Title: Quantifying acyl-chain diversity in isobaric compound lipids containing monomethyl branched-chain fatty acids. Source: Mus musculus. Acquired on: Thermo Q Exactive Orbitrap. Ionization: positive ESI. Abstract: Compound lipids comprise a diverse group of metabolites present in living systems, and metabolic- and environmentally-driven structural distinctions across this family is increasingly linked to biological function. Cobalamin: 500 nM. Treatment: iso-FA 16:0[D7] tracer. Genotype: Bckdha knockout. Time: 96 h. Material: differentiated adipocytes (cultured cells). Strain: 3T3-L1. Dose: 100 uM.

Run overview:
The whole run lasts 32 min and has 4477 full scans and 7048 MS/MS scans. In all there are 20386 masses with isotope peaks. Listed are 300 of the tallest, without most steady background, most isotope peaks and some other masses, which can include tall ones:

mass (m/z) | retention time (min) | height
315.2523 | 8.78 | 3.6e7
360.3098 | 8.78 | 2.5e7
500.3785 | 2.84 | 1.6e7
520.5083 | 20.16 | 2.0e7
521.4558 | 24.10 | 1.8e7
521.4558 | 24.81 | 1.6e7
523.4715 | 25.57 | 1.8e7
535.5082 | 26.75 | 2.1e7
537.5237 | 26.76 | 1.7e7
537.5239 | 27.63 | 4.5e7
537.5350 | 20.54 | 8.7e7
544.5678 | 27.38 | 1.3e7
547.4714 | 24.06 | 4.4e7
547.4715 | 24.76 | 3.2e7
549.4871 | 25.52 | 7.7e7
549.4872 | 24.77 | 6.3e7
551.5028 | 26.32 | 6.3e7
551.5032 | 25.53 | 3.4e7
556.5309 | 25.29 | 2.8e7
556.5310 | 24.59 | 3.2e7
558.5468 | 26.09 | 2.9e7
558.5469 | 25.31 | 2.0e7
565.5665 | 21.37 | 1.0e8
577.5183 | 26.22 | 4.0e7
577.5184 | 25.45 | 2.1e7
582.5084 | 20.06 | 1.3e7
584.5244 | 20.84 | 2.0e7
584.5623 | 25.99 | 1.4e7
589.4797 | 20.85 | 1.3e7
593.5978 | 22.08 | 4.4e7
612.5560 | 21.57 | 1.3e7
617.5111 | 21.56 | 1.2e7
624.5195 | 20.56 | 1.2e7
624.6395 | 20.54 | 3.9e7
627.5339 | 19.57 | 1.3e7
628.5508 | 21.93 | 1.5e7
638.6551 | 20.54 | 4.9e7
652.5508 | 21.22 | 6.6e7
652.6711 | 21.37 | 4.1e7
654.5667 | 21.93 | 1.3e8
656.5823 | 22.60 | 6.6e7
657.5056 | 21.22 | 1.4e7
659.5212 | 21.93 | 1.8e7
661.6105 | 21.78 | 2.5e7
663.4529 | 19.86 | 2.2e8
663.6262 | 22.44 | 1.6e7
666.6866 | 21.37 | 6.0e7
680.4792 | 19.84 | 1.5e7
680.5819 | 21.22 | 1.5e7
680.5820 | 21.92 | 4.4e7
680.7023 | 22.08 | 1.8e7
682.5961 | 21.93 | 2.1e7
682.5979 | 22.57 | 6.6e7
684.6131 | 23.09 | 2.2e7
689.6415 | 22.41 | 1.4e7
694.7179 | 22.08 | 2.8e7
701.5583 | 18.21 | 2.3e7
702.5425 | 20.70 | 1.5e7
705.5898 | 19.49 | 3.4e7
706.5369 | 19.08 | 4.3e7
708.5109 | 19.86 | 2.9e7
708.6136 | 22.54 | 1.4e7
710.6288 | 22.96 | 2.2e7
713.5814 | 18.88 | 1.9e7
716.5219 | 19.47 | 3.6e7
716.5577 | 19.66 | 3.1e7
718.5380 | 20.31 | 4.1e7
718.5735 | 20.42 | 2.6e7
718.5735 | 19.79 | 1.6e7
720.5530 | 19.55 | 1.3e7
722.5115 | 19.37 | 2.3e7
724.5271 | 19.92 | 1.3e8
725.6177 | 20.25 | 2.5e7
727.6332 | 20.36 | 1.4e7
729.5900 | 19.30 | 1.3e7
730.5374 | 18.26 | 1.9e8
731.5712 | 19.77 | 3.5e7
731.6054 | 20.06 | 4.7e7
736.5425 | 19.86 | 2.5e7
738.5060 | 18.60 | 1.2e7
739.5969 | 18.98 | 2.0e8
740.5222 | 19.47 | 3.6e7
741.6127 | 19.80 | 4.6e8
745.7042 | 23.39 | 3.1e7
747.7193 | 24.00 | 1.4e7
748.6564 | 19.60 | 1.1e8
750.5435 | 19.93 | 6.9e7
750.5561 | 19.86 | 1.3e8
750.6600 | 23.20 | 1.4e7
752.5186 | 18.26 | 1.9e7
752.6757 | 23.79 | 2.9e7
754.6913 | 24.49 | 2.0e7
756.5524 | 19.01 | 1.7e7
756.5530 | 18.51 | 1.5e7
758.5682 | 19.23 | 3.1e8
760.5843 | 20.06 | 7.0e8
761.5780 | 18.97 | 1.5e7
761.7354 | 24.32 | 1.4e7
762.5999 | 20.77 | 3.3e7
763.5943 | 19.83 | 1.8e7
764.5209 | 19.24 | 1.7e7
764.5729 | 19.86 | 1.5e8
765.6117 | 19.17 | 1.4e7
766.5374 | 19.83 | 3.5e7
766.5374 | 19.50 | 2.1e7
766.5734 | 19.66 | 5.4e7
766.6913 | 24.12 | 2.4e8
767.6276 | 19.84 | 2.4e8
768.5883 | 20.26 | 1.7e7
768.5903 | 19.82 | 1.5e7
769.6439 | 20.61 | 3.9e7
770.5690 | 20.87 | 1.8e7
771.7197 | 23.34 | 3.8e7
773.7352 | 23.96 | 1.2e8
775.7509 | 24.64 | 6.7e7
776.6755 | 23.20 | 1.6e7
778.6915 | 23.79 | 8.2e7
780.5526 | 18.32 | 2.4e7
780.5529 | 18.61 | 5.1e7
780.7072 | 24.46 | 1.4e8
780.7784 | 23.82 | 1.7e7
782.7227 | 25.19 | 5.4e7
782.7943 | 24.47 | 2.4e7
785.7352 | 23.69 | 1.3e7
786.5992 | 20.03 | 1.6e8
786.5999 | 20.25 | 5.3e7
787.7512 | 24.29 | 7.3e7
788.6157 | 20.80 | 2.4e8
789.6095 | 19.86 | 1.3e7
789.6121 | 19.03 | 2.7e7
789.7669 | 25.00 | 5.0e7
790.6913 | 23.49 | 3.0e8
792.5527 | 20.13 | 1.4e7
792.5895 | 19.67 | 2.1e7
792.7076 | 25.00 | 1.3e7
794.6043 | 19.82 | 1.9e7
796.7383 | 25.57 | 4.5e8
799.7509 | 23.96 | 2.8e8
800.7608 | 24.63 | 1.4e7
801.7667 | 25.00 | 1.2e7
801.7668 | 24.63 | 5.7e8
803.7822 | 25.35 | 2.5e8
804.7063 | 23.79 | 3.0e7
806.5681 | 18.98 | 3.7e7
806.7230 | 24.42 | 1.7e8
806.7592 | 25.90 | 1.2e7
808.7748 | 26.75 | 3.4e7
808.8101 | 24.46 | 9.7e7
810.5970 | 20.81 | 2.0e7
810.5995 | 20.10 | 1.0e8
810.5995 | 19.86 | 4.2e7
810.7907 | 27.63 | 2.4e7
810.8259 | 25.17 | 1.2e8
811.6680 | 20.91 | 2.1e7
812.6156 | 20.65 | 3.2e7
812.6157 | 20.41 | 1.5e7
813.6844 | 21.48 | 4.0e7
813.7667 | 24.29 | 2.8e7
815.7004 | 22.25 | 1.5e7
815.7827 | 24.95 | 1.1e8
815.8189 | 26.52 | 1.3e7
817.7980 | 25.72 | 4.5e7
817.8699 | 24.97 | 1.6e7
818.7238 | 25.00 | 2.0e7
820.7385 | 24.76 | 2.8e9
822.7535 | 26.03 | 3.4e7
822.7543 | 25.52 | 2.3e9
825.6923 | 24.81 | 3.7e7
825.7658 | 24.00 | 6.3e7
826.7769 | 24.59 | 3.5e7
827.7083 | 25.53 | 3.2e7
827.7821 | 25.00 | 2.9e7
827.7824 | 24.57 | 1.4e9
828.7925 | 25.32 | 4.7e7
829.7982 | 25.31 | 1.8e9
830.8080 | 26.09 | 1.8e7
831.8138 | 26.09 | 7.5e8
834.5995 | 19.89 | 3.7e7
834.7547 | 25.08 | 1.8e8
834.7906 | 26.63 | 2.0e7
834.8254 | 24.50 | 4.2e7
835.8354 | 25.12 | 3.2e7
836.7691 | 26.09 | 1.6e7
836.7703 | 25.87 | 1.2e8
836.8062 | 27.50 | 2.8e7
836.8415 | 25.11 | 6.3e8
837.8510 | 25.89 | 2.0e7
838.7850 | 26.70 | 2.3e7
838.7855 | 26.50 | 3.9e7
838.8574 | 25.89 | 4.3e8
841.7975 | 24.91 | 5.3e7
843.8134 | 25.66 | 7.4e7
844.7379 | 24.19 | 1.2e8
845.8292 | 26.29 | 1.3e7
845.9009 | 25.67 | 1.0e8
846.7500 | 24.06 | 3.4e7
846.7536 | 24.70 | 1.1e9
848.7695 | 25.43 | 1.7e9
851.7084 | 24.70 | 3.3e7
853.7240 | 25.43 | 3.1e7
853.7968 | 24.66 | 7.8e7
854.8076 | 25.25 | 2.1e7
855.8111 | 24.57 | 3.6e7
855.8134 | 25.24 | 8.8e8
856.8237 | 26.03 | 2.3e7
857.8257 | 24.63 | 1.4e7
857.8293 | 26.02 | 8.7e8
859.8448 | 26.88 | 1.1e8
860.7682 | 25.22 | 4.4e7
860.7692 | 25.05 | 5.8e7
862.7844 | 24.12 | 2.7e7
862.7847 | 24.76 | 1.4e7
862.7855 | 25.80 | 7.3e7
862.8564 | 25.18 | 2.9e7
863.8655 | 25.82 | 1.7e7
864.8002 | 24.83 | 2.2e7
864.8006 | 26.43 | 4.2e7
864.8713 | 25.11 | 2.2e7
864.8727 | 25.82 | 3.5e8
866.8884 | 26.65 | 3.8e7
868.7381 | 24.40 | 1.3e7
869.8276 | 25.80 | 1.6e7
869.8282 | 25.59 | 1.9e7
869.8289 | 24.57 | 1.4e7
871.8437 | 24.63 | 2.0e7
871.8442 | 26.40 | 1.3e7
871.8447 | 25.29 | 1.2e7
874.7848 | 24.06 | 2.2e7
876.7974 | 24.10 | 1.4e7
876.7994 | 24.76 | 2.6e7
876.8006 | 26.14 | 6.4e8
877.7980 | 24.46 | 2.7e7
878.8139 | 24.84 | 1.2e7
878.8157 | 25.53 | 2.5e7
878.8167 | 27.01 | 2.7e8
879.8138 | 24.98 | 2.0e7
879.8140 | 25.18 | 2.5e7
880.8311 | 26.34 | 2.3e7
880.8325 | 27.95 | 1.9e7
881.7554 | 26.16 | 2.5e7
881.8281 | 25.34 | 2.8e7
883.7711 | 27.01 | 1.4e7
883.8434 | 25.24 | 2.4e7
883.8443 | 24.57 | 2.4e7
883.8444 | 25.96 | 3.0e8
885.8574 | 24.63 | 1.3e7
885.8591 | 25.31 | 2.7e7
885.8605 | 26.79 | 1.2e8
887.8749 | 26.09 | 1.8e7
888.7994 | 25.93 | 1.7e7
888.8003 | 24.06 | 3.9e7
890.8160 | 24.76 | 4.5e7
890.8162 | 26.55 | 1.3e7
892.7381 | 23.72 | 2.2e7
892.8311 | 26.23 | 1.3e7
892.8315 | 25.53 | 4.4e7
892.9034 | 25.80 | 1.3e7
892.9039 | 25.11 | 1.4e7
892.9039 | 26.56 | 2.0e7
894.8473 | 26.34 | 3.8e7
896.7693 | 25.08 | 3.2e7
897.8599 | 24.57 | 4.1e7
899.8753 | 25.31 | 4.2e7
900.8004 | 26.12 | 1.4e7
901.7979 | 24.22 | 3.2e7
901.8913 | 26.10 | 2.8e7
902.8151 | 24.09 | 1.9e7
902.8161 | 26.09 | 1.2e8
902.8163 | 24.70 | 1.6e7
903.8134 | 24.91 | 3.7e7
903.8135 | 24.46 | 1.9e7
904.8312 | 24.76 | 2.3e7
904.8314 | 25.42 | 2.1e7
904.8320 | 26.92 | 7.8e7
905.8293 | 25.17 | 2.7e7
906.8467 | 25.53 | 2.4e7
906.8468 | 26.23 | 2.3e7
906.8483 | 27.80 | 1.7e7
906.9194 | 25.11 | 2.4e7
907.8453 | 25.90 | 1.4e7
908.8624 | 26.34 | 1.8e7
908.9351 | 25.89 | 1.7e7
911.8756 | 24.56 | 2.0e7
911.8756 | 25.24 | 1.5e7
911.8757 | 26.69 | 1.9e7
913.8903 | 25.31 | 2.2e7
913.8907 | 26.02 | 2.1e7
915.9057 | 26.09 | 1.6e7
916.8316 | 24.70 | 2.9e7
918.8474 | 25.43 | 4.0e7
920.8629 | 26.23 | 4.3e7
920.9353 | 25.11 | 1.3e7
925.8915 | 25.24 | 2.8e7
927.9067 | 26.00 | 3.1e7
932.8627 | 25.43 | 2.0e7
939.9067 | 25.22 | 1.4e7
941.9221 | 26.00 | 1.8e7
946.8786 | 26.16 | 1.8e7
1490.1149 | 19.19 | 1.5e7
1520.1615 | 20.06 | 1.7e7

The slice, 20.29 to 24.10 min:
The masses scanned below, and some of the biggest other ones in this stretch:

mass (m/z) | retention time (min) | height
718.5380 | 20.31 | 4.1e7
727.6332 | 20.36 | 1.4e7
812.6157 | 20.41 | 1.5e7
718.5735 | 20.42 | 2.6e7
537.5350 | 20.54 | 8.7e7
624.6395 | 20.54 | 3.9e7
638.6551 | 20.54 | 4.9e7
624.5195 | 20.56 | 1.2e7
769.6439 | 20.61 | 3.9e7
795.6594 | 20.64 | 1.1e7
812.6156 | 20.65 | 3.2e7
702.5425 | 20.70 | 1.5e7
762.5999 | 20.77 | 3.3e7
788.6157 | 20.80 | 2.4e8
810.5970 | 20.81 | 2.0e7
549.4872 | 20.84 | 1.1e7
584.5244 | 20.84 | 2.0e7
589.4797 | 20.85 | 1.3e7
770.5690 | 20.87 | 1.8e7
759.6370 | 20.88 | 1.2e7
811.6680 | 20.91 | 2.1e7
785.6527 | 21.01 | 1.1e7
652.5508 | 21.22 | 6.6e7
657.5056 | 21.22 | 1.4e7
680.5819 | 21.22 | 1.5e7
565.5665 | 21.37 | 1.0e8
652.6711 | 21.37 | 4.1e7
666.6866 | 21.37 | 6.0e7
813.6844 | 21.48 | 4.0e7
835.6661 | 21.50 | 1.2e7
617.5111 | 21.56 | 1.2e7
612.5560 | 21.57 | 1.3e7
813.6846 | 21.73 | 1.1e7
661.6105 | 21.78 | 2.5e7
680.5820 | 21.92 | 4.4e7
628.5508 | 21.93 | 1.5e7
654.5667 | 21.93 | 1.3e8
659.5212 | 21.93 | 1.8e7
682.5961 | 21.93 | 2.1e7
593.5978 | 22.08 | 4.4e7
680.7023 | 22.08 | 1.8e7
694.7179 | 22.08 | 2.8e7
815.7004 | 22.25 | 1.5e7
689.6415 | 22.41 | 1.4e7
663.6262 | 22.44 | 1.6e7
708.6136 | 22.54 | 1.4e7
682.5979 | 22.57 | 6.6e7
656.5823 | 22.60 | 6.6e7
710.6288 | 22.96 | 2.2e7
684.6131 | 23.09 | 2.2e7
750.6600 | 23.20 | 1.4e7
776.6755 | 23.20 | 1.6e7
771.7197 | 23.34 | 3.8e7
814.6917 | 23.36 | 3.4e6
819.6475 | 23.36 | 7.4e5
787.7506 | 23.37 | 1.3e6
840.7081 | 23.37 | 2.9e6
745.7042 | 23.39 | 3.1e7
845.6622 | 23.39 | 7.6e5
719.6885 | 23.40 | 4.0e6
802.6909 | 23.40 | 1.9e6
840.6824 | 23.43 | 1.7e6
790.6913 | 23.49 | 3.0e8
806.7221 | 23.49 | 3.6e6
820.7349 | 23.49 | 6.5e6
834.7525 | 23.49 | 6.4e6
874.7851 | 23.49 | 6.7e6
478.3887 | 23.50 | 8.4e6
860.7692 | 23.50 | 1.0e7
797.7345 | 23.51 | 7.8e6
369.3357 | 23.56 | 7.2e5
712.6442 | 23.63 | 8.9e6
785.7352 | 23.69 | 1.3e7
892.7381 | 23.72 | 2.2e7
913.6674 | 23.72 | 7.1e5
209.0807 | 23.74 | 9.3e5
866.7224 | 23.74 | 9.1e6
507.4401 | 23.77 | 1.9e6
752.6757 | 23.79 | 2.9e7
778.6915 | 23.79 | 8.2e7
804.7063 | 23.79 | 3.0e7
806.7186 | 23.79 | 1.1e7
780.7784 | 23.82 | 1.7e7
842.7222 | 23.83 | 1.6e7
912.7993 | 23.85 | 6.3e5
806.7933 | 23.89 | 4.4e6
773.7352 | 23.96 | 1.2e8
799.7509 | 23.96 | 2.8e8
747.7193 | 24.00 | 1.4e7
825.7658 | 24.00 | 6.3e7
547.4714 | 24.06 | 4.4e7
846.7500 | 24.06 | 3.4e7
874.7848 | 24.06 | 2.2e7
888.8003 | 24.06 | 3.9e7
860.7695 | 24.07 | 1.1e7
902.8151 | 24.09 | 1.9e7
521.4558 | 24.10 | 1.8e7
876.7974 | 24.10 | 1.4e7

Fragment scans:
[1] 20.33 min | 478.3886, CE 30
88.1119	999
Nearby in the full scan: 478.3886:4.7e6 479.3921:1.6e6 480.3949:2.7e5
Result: Tentative composition C29H52NO4+. Confidence 0.81.
Fragment ions: m/z 88.1119 C5H14N+

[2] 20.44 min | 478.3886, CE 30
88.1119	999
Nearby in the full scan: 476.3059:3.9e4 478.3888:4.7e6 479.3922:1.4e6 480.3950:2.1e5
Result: Tentative composition C29H52NO4+. Confidence 0.81.
Fragment ions: m/z 88.1119 C5H14N+

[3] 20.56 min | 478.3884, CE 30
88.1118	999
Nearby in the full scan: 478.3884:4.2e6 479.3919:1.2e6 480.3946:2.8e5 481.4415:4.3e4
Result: Tentative composition C29H52NO4+. Confidence 0.90. Class: Steroids and steroid derivatives.
Fragment ions: m/z 88.1118 C5H14N+

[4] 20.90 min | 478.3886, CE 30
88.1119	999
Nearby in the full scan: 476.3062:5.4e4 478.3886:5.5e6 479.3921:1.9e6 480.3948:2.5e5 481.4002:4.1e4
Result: Tentative composition C29H52NO4+. Confidence 0.81.
Fragment ions: m/z 88.1119 C5H14N+

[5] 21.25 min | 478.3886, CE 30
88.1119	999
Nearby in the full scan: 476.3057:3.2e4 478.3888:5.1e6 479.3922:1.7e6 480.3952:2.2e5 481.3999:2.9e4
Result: Tentative composition C29H52NO4+. Confidence 0.81.
Fragment ions: m/z 88.1119 C5H14N+

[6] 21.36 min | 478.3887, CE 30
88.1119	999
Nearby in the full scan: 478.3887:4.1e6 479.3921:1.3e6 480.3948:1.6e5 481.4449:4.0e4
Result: Tentative composition C29H52NO4+. Confidence 0.81.
Fragment ions: m/z 88.1119 C5H14N+

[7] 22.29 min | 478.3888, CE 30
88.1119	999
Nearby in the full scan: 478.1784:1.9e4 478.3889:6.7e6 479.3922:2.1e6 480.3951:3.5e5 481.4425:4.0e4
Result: Tentative composition C29H52NO4+. Confidence 0.81.
Fragment ions: m/z 88.1119 C5H14N+

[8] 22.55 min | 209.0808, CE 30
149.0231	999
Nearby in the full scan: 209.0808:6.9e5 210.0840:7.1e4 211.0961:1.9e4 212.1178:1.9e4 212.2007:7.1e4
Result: Likely formula C11H12O4 ([M+H]+, ion C11H13O4+). Confidence 1.00. Class: Benzene and substituted derivatives.
Fragment ions: m/z 149.0231 C8H5O3+ loss of C3H8O
Candidates for C11H12O4 [M+H]+, with the chance of each: 2-propoxycarbonylbenzoic acid, CCCOC(=O)c1ccccc1C(=O)O 27%; something else 73%

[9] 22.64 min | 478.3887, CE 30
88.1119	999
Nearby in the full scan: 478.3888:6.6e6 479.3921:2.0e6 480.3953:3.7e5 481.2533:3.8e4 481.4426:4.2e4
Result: Tentative composition C29H52NO4+. Confidence 0.81.
Fragment ions: m/z 88.1119 C5H14N+

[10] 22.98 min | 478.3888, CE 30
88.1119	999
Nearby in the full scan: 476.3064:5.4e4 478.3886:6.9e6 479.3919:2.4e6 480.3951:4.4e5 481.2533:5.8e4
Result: Tentative composition C29H52NO4+. Confidence 0.81.
Fragment ions: m/z 88.1119 C5H14N+

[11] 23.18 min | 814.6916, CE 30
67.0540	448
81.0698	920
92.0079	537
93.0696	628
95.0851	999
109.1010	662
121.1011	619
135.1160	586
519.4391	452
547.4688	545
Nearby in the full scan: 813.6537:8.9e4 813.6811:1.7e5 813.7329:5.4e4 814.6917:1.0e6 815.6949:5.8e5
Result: Composition C51H92NO6+; not identified further. Confidence 1.00. Class: Glycerolipids.
Fragment ions: m/z 67.0540 C5H7+; m/z 81.0698 C6H9+; m/z 93.0696 C7H9+; m/z 95.0851 C7H11+; m/z 109.1010 C8H13+; m/z 121.1011 C9H13+; m/z 135.1160 C10H15+; m/z 519.4391 C33H59O4+; m/z 547.4688 C35H63O4+

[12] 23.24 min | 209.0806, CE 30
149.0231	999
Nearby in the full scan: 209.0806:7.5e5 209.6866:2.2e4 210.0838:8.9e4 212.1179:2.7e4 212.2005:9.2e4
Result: Likely formula C11H12O4 ([M+H]+, ion C11H13O4+). Confidence 1.00. Class: Benzene and substituted derivatives.
Fragment ions: m/z 149.0231 C8H5O3+ loss of C3H8O
Candidates for C11H12O4 [M+H]+, with the chance of each: 2-propoxycarbonylbenzoic acid, CCCOC(=O)c1ccccc1C(=O)O 27%; something else 73%

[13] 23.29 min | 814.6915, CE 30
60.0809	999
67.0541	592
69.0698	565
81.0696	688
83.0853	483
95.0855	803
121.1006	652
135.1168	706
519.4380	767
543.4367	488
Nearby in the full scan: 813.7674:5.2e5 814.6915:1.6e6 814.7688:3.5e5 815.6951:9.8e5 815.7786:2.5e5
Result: Composition C51H92NO6+; not identified further. Confidence 1.00. Class: Glycerolipids.
Fragment ions: m/z 67.0541 C5H7+; m/z 69.0698 C5H9+; m/z 81.0696 C6H9+; m/z 83.0853 C6H11+; m/z 95.0855 C7H11+; m/z 121.1006 C9H13+; m/z 135.1168 C10H15+; m/z 519.4380 C33H59O4+

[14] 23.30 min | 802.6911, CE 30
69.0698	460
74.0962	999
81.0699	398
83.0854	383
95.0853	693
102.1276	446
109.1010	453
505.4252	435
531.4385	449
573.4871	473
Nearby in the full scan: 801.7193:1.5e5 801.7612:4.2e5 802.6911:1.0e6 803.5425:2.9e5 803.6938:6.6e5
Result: Composition C50H92NO6+; not identified further. Confidence 0.99. Class: Glycerolipids.
Fragment ions: m/z 69.0698 C5H9+; m/z 81.0699 C6H9+; m/z 83.0854 C6H11+; m/z 95.0853 C7H11+; m/z 109.1010 C8H13+; m/z 505.4252 C32H57O4+; m/z 531.4385 C34H59O4+; m/z 573.4871 C37H65O4+

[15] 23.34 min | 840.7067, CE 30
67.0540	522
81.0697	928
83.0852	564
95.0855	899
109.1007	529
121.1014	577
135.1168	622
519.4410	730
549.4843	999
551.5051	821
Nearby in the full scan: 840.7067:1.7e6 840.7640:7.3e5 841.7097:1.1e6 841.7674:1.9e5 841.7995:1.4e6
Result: Composition C53H94NO6+; not identified further. Confidence 1.00. Class: Glycerolipids.
Fragment ions: m/z 67.0540 C5H7+; m/z 81.0697 C6H9+; m/z 83.0852 C6H11+; m/z 95.0855 C7H11+; m/z 109.1007 C8H13+; m/z 121.1014 C9H13+; m/z 135.1168 C10H15+; m/z 519.4410 C33H59O4+; m/z 549.4843 C35H65O4+; m/z 551.5051 C38H65NO+•

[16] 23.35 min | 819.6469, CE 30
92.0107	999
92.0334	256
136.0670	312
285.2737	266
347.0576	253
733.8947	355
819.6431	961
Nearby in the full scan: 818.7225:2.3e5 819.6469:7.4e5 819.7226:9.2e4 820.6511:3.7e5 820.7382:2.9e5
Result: Composition C51H88NaO6+; not identified further. This ion alone may not settle the call.

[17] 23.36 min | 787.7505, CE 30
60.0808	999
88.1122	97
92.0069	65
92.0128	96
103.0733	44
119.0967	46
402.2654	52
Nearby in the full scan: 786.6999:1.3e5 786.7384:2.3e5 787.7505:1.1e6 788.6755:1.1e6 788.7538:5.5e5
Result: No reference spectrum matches. Formula: undetermined. Small ions: 88.1122 C5H14N+, 60.0808 C3H10N+.

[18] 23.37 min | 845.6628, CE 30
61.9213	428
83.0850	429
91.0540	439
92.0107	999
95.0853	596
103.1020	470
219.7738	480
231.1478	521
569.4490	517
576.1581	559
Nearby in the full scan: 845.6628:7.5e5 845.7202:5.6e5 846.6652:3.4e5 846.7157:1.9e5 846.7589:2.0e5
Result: Tentative composition C53H90NaO6+. This ion alone may not settle the call.

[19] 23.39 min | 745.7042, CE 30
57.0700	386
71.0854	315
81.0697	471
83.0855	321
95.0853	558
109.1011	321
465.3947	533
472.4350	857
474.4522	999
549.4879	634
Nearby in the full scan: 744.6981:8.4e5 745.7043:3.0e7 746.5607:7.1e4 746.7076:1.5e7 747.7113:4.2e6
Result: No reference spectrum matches. Formula: undetermined. Small ions: 109.1011 C8H13+, 95.0853 C7H11+, 83.0855 C6H11+, 81.0697 C6H9+, 71.0854 C5H11+, 57.0700 C4H9+.

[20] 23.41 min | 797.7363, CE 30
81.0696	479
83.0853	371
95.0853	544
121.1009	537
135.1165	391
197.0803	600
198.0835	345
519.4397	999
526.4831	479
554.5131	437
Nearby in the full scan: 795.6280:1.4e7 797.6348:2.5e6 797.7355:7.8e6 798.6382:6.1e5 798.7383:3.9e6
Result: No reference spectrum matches. Formula: undetermined. Small ions: 135.1165 C10H15+, 121.1009 C9H13+, 95.0853 C7H11+, 83.0853 C6H11+, 81.0696 C6H9+.

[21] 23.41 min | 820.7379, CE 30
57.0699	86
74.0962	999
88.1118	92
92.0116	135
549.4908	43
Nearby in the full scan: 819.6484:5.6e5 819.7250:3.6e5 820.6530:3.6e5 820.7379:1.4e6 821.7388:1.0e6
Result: Tentative composition C51H98NO6+. Confidence 0.86. Class: Glycerolipids.
Fragment ions: m/z 57.0699 C4H9+

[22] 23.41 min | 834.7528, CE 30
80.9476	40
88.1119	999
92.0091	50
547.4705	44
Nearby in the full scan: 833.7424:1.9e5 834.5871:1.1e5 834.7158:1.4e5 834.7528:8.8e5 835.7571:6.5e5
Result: Tentative composition C52H100NO6+. Confidence 0.89. Class: Glycerolipids.
Fragment ions: m/z 547.4705 C35H63O4+

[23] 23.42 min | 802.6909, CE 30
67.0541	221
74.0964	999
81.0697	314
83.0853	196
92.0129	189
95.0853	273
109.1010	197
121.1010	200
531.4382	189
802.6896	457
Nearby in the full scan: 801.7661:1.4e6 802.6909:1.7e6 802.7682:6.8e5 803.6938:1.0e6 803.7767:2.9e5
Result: Composition C50H92NO6+; not identified further. Confidence 0.99. Class: Glycerolipids.
Fragment ions: m/z 67.0541 C5H7+; m/z 81.0697 C6H9+; m/z 83.0853 C6H11+; m/z 95.0853 C7H11+; m/z 109.1010 C8H13+; m/z 121.1010 C9H13+; m/z 531.4382 C34H59O4+; m/z 802.6896 precursor

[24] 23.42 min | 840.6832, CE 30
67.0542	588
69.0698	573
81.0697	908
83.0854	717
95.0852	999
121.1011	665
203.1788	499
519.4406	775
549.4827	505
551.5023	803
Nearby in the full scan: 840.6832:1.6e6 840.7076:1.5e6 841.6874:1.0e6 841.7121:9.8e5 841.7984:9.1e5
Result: Likely the lipid PE 44:1 (C49H96NO8P, [M+H-H2O]+). This scan alone may not settle the call. Confidence 0.71. The spectrum may be mixed.
Fragment ions: m/z 67.0542 C5H7+; m/z 69.0698 C5H9+; m/z 81.0697 C6H9+; m/z 83.0854 C6H11+; m/z 95.0852 C7H11+; m/z 121.1011 C9H13+; m/z 203.1788 C15H23+; m/z 519.4406 C33H59O4+; m/z 551.5023 C35H67O4+

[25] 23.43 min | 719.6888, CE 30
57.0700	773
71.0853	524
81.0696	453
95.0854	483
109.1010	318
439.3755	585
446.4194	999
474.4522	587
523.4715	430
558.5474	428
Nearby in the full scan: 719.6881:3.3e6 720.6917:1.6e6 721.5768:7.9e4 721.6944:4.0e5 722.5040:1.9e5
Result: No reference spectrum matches. Formula: undetermined. Small ions: 109.1010 C8H13+, 95.0854 C7H11+, 81.0696 C6H9+, 71.0853 C5H11+, 57.0700 C4H9+.

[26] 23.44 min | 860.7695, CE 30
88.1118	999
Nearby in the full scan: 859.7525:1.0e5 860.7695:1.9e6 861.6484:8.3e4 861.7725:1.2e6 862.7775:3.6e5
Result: Tentative composition C54H102NO6+. Confidence 0.80.

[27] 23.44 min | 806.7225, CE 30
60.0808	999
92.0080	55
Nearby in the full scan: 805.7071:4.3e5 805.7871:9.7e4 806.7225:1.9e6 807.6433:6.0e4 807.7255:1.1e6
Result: Tentative composition C50H96NO6+. Confidence 0.60.

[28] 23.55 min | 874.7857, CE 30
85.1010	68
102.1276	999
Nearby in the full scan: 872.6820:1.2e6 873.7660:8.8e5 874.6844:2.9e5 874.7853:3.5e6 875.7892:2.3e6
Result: Composition C55H104NO6+; not identified further. Confidence 0.91. Class: Glycerolipids.
Fragment ions: m/z 85.1010 C6H13+

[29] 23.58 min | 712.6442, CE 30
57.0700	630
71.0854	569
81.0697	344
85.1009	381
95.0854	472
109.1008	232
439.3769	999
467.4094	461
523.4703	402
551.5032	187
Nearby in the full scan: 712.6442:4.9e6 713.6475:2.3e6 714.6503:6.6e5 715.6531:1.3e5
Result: Composition C43H86NO6+; not identified further. Confidence 1.00. Class: Glycerolipids.
Fragment ions: m/z 57.0700 C4H9+; m/z 71.0854 C5H11+; m/z 81.0697 C6H9+; m/z 85.1009 C6H13+; m/z 95.0854 C7H11+; m/z 109.1008 C8H13+; m/z 439.3769 C27H51O4+; m/z 467.4094 C29H55O4+; m/z 523.4703 C33H63O4+ loss of C10H23NO2; m/z 551.5032 C35H67O4+ loss of C8H19NO2

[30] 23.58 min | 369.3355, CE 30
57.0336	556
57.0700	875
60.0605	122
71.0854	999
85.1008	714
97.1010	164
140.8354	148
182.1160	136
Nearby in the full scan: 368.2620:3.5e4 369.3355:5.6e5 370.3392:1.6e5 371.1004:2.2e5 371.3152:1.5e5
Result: Composition C23H45O3+; not identified further. Confidence 0.98.
Fragment ions: m/z 57.0336 C3H5O+; m/z 57.0700 C4H9+; m/z 71.0854 C5H11+; m/z 85.1008 C6H13+; m/z 97.1010 C7H13+

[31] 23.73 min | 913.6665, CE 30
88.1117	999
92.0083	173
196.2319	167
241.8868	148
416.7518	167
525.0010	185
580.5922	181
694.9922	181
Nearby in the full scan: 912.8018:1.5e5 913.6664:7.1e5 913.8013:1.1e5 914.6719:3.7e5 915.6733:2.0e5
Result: Composition C57H94KO6+; not identified further. This ion alone may not settle the call. Much of the strong signal is not assigned to this ion.

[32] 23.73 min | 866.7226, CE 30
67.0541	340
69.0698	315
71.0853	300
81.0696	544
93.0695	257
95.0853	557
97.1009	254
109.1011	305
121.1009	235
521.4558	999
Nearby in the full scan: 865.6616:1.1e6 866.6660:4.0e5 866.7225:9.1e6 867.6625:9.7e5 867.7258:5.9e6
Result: Tentative: TG 52:7 (C55H92O6, [M+NH4]+). Only the total of carbons and double bonds is known. Class: triacylglycerol.
Fragment ions: m/z 93.0695 C7H9+; m/z 95.0853 C7H11+; m/z 97.1009 C7H13+; m/z 109.1011 C8H13+; m/z 121.1009 C9H13+; m/z 521.4558 C33H61O4+

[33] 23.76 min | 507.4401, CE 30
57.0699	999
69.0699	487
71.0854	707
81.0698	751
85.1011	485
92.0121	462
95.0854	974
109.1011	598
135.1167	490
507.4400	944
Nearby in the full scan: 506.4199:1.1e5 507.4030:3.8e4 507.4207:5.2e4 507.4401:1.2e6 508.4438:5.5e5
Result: Tentative composition C32H59O4+. Possibly formed in the source. Confidence 0.70.
Fragment ions: m/z 57.0699 C4H9+; m/z 69.0699 C5H9+; m/z 71.0854 C5H11+; m/z 81.0698 C6H9+; m/z 85.1011 C6H13+; m/z 95.0854 C7H11+; m/z 109.1011 C8H13+; m/z 135.1167 C10H15+; m/z 507.4400 precursor

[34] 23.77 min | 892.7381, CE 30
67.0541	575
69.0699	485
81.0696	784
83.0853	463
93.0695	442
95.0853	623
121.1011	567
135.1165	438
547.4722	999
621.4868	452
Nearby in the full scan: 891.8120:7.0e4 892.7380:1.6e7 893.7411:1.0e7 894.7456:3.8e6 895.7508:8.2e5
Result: Composition C57H98NO6+; not identified further. Confidence 1.00. Class: Glycerolipids.
Fragment ions: m/z 67.0541 C5H7+; m/z 69.0699 C5H9+; m/z 81.0696 C6H9+; m/z 83.0853 C6H11+; m/z 93.0695 C7H9+; m/z 95.0853 C7H11+; m/z 121.1011 C9H13+; m/z 135.1165 C10H15+; m/z 547.4722 C35H63O4+; m/z 621.4868 C41H65O4+

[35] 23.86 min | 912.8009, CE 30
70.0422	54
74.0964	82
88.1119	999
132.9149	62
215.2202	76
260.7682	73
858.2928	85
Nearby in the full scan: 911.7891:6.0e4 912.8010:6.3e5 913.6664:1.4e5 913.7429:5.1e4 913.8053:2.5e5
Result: Tentative composition C58H106NO6+. Confidence 0.80.

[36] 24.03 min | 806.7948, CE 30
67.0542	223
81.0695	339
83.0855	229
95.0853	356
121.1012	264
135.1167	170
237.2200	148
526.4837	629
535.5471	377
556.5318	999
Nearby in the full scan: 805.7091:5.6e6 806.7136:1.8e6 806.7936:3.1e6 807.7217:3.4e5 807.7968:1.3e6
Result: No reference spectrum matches. Formula: undetermined. Small ions: 135.1167 C10H15+, 121.1012 C9H13+, 95.0853 C7H11+, 83.0855 C6H11+, 81.0695 C6H9+, 67.0542 C5H7+.

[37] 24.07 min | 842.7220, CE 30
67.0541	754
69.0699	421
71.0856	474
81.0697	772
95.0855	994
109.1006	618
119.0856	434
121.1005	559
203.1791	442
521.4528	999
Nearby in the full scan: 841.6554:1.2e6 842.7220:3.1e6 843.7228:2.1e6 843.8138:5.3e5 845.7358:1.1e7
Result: Composition C53H96NO6+; not identified further. Confidence 0.99. Class: Glycerolipids.
Fragment ions: m/z 67.0541 C5H7+; m/z 69.0699 C5H9+; m/z 71.0856 C5H11+; m/z 81.0697 C6H9+; m/z 95.0855 C7H11+; m/z 109.1006 C8H13+; m/z 119.0856 C9H11+; m/z 121.1005 C9H13+; m/z 203.1791 C15H23+

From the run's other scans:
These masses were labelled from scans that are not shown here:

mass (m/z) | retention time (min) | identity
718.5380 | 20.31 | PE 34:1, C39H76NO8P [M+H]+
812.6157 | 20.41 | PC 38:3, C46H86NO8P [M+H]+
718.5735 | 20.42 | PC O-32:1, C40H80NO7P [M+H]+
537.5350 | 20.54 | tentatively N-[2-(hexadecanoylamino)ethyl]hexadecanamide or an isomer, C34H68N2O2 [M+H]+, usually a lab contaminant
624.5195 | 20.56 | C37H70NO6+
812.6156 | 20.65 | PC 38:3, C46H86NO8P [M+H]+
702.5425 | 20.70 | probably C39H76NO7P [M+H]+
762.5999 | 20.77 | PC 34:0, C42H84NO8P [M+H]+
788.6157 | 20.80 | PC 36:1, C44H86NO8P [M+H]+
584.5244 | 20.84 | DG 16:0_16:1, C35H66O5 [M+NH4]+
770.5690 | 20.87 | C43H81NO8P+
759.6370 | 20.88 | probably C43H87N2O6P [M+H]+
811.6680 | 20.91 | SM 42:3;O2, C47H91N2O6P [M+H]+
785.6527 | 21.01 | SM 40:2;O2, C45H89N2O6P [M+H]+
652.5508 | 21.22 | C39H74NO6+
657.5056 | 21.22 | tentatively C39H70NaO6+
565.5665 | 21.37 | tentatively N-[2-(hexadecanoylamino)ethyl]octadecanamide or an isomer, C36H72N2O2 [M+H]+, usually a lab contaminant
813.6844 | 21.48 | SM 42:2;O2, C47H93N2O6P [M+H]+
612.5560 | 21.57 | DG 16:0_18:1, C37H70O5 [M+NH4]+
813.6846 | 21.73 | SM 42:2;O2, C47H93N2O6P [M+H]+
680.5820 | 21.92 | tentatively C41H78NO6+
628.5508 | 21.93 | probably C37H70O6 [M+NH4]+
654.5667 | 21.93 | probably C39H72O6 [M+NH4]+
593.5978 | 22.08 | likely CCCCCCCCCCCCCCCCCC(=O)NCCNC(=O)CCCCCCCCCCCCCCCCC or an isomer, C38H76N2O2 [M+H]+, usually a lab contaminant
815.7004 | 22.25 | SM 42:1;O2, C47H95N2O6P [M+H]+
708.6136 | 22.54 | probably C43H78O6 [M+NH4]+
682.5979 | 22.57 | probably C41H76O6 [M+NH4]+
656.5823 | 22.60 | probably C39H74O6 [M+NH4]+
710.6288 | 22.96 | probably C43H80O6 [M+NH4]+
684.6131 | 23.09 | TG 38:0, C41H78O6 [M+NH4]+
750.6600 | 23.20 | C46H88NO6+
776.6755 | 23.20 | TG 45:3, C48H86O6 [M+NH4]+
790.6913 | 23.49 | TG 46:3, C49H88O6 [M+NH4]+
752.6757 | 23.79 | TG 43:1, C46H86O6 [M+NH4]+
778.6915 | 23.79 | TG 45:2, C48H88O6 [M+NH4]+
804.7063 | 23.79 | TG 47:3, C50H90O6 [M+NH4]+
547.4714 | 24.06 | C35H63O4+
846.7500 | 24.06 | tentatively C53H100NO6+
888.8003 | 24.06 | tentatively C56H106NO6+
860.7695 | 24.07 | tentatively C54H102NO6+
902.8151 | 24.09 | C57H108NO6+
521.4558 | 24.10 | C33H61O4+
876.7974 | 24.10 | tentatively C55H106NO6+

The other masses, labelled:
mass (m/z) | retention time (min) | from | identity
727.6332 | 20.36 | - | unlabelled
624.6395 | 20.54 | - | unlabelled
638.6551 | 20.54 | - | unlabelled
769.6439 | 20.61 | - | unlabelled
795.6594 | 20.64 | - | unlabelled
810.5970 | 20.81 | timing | probably [M+Na]+ of the molecule that gives 788.6157 (PC 36:1)
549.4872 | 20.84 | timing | probably [M+H-H2O]+ of the molecule that gives 584.5244 (DG 16:0_16:1)
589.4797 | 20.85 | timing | probably [M+Na]+ of the molecule that gives 584.5244 (DG 16:0_16:1)
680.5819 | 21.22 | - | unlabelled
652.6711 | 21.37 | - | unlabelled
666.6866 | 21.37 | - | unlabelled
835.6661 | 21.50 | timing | probably [M+Na]+ of the molecule that gives 813.6844 (SM 42:2;O2)
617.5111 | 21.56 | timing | probably [M+Na]+ of the molecule that gives 612.5560 (DG 16:0_18:1)
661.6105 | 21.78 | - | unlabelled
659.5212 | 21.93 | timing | probably [M+Na]+ of the molecule that gives 654.5667 (C39H72O6)
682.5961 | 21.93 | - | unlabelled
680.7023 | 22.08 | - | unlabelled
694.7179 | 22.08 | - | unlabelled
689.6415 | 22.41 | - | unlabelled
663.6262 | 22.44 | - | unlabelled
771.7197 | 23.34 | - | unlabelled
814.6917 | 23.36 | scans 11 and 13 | C51H92NO6+
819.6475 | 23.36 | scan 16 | probably C51H88NaO6+
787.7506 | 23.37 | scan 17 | unlabelled
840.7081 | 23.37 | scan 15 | C53H94NO6+
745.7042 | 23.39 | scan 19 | unlabelled
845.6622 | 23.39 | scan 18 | tentatively C53H90NaO6+
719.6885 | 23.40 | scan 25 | unlabelled
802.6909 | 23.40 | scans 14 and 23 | C50H92NO6+
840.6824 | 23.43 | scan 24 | likely PE 44:1, C49H96NO8P [M+H-H2O]+ (the spectrum may be mixed)
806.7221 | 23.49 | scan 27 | tentatively C50H96NO6+
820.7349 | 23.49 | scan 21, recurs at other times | tentatively C51H98NO6+ (perhaps background, or a peak's tail)
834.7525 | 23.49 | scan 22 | tentatively C52H100NO6+
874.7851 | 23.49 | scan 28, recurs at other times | C55H104NO6+ (perhaps background, or a peak's tail)
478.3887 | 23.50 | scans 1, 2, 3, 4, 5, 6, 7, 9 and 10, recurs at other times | tentatively C29H52NO4+ (perhaps background, or a peak's tail)
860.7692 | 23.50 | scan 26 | tentatively C54H102NO6+
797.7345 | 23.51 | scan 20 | unlabelled
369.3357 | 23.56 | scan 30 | C23H45O3+
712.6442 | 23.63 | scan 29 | C43H86NO6+
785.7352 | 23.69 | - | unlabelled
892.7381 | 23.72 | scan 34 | C57H98NO6+
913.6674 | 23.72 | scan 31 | probably C57H94KO6+ (the spectrum may be mixed)
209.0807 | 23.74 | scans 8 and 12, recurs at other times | probably C11H12O4 [M+H]+ (perhaps background, or a peak's tail)
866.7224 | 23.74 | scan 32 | tentatively TG 52:7 or an isomer, C55H92O6 [M+NH4]+
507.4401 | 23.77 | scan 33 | tentatively C32H59O4+
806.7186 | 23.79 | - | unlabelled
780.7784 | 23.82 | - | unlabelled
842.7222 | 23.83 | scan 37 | C53H96NO6+
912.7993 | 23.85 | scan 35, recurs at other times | tentatively C58H106NO6+ (perhaps background, or a peak's tail)
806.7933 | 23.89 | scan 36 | unlabelled
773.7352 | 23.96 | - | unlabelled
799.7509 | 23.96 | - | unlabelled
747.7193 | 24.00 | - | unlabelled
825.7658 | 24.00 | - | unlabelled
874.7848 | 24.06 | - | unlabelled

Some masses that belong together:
- At 20.80 min, 2 masses probably come from one molecule, PC 36:1 (C44H86NO8P): 788.6157 [M+H]+ and 810.5970 [M+Na]+.
- At 20.84 min, 3 masses probably come from one molecule, DG 16:0_16:1 (C35H66O5): 584.5244 [M+NH4]+, 589.4797 [M+Na]+ and 549.4872 [M+H-H2O]+.
- At 21.48 min, 2 masses probably come from one molecule, SM 42:2;O2 (C47H93N2O6P): 813.6844 [M+H]+ and 835.6661 [M+Na]+.
- At 21.57 min, 2 masses probably come from one molecule, DG 16:0_18:1 (C37H70O5): 612.5560 [M+NH4]+ and 617.5111 [M+Na]+.
- At 21.93 min, 2 masses probably come from one molecule, C39H72O6: 654.5667 [M+NH4]+ and 659.5212 [M+Na]+.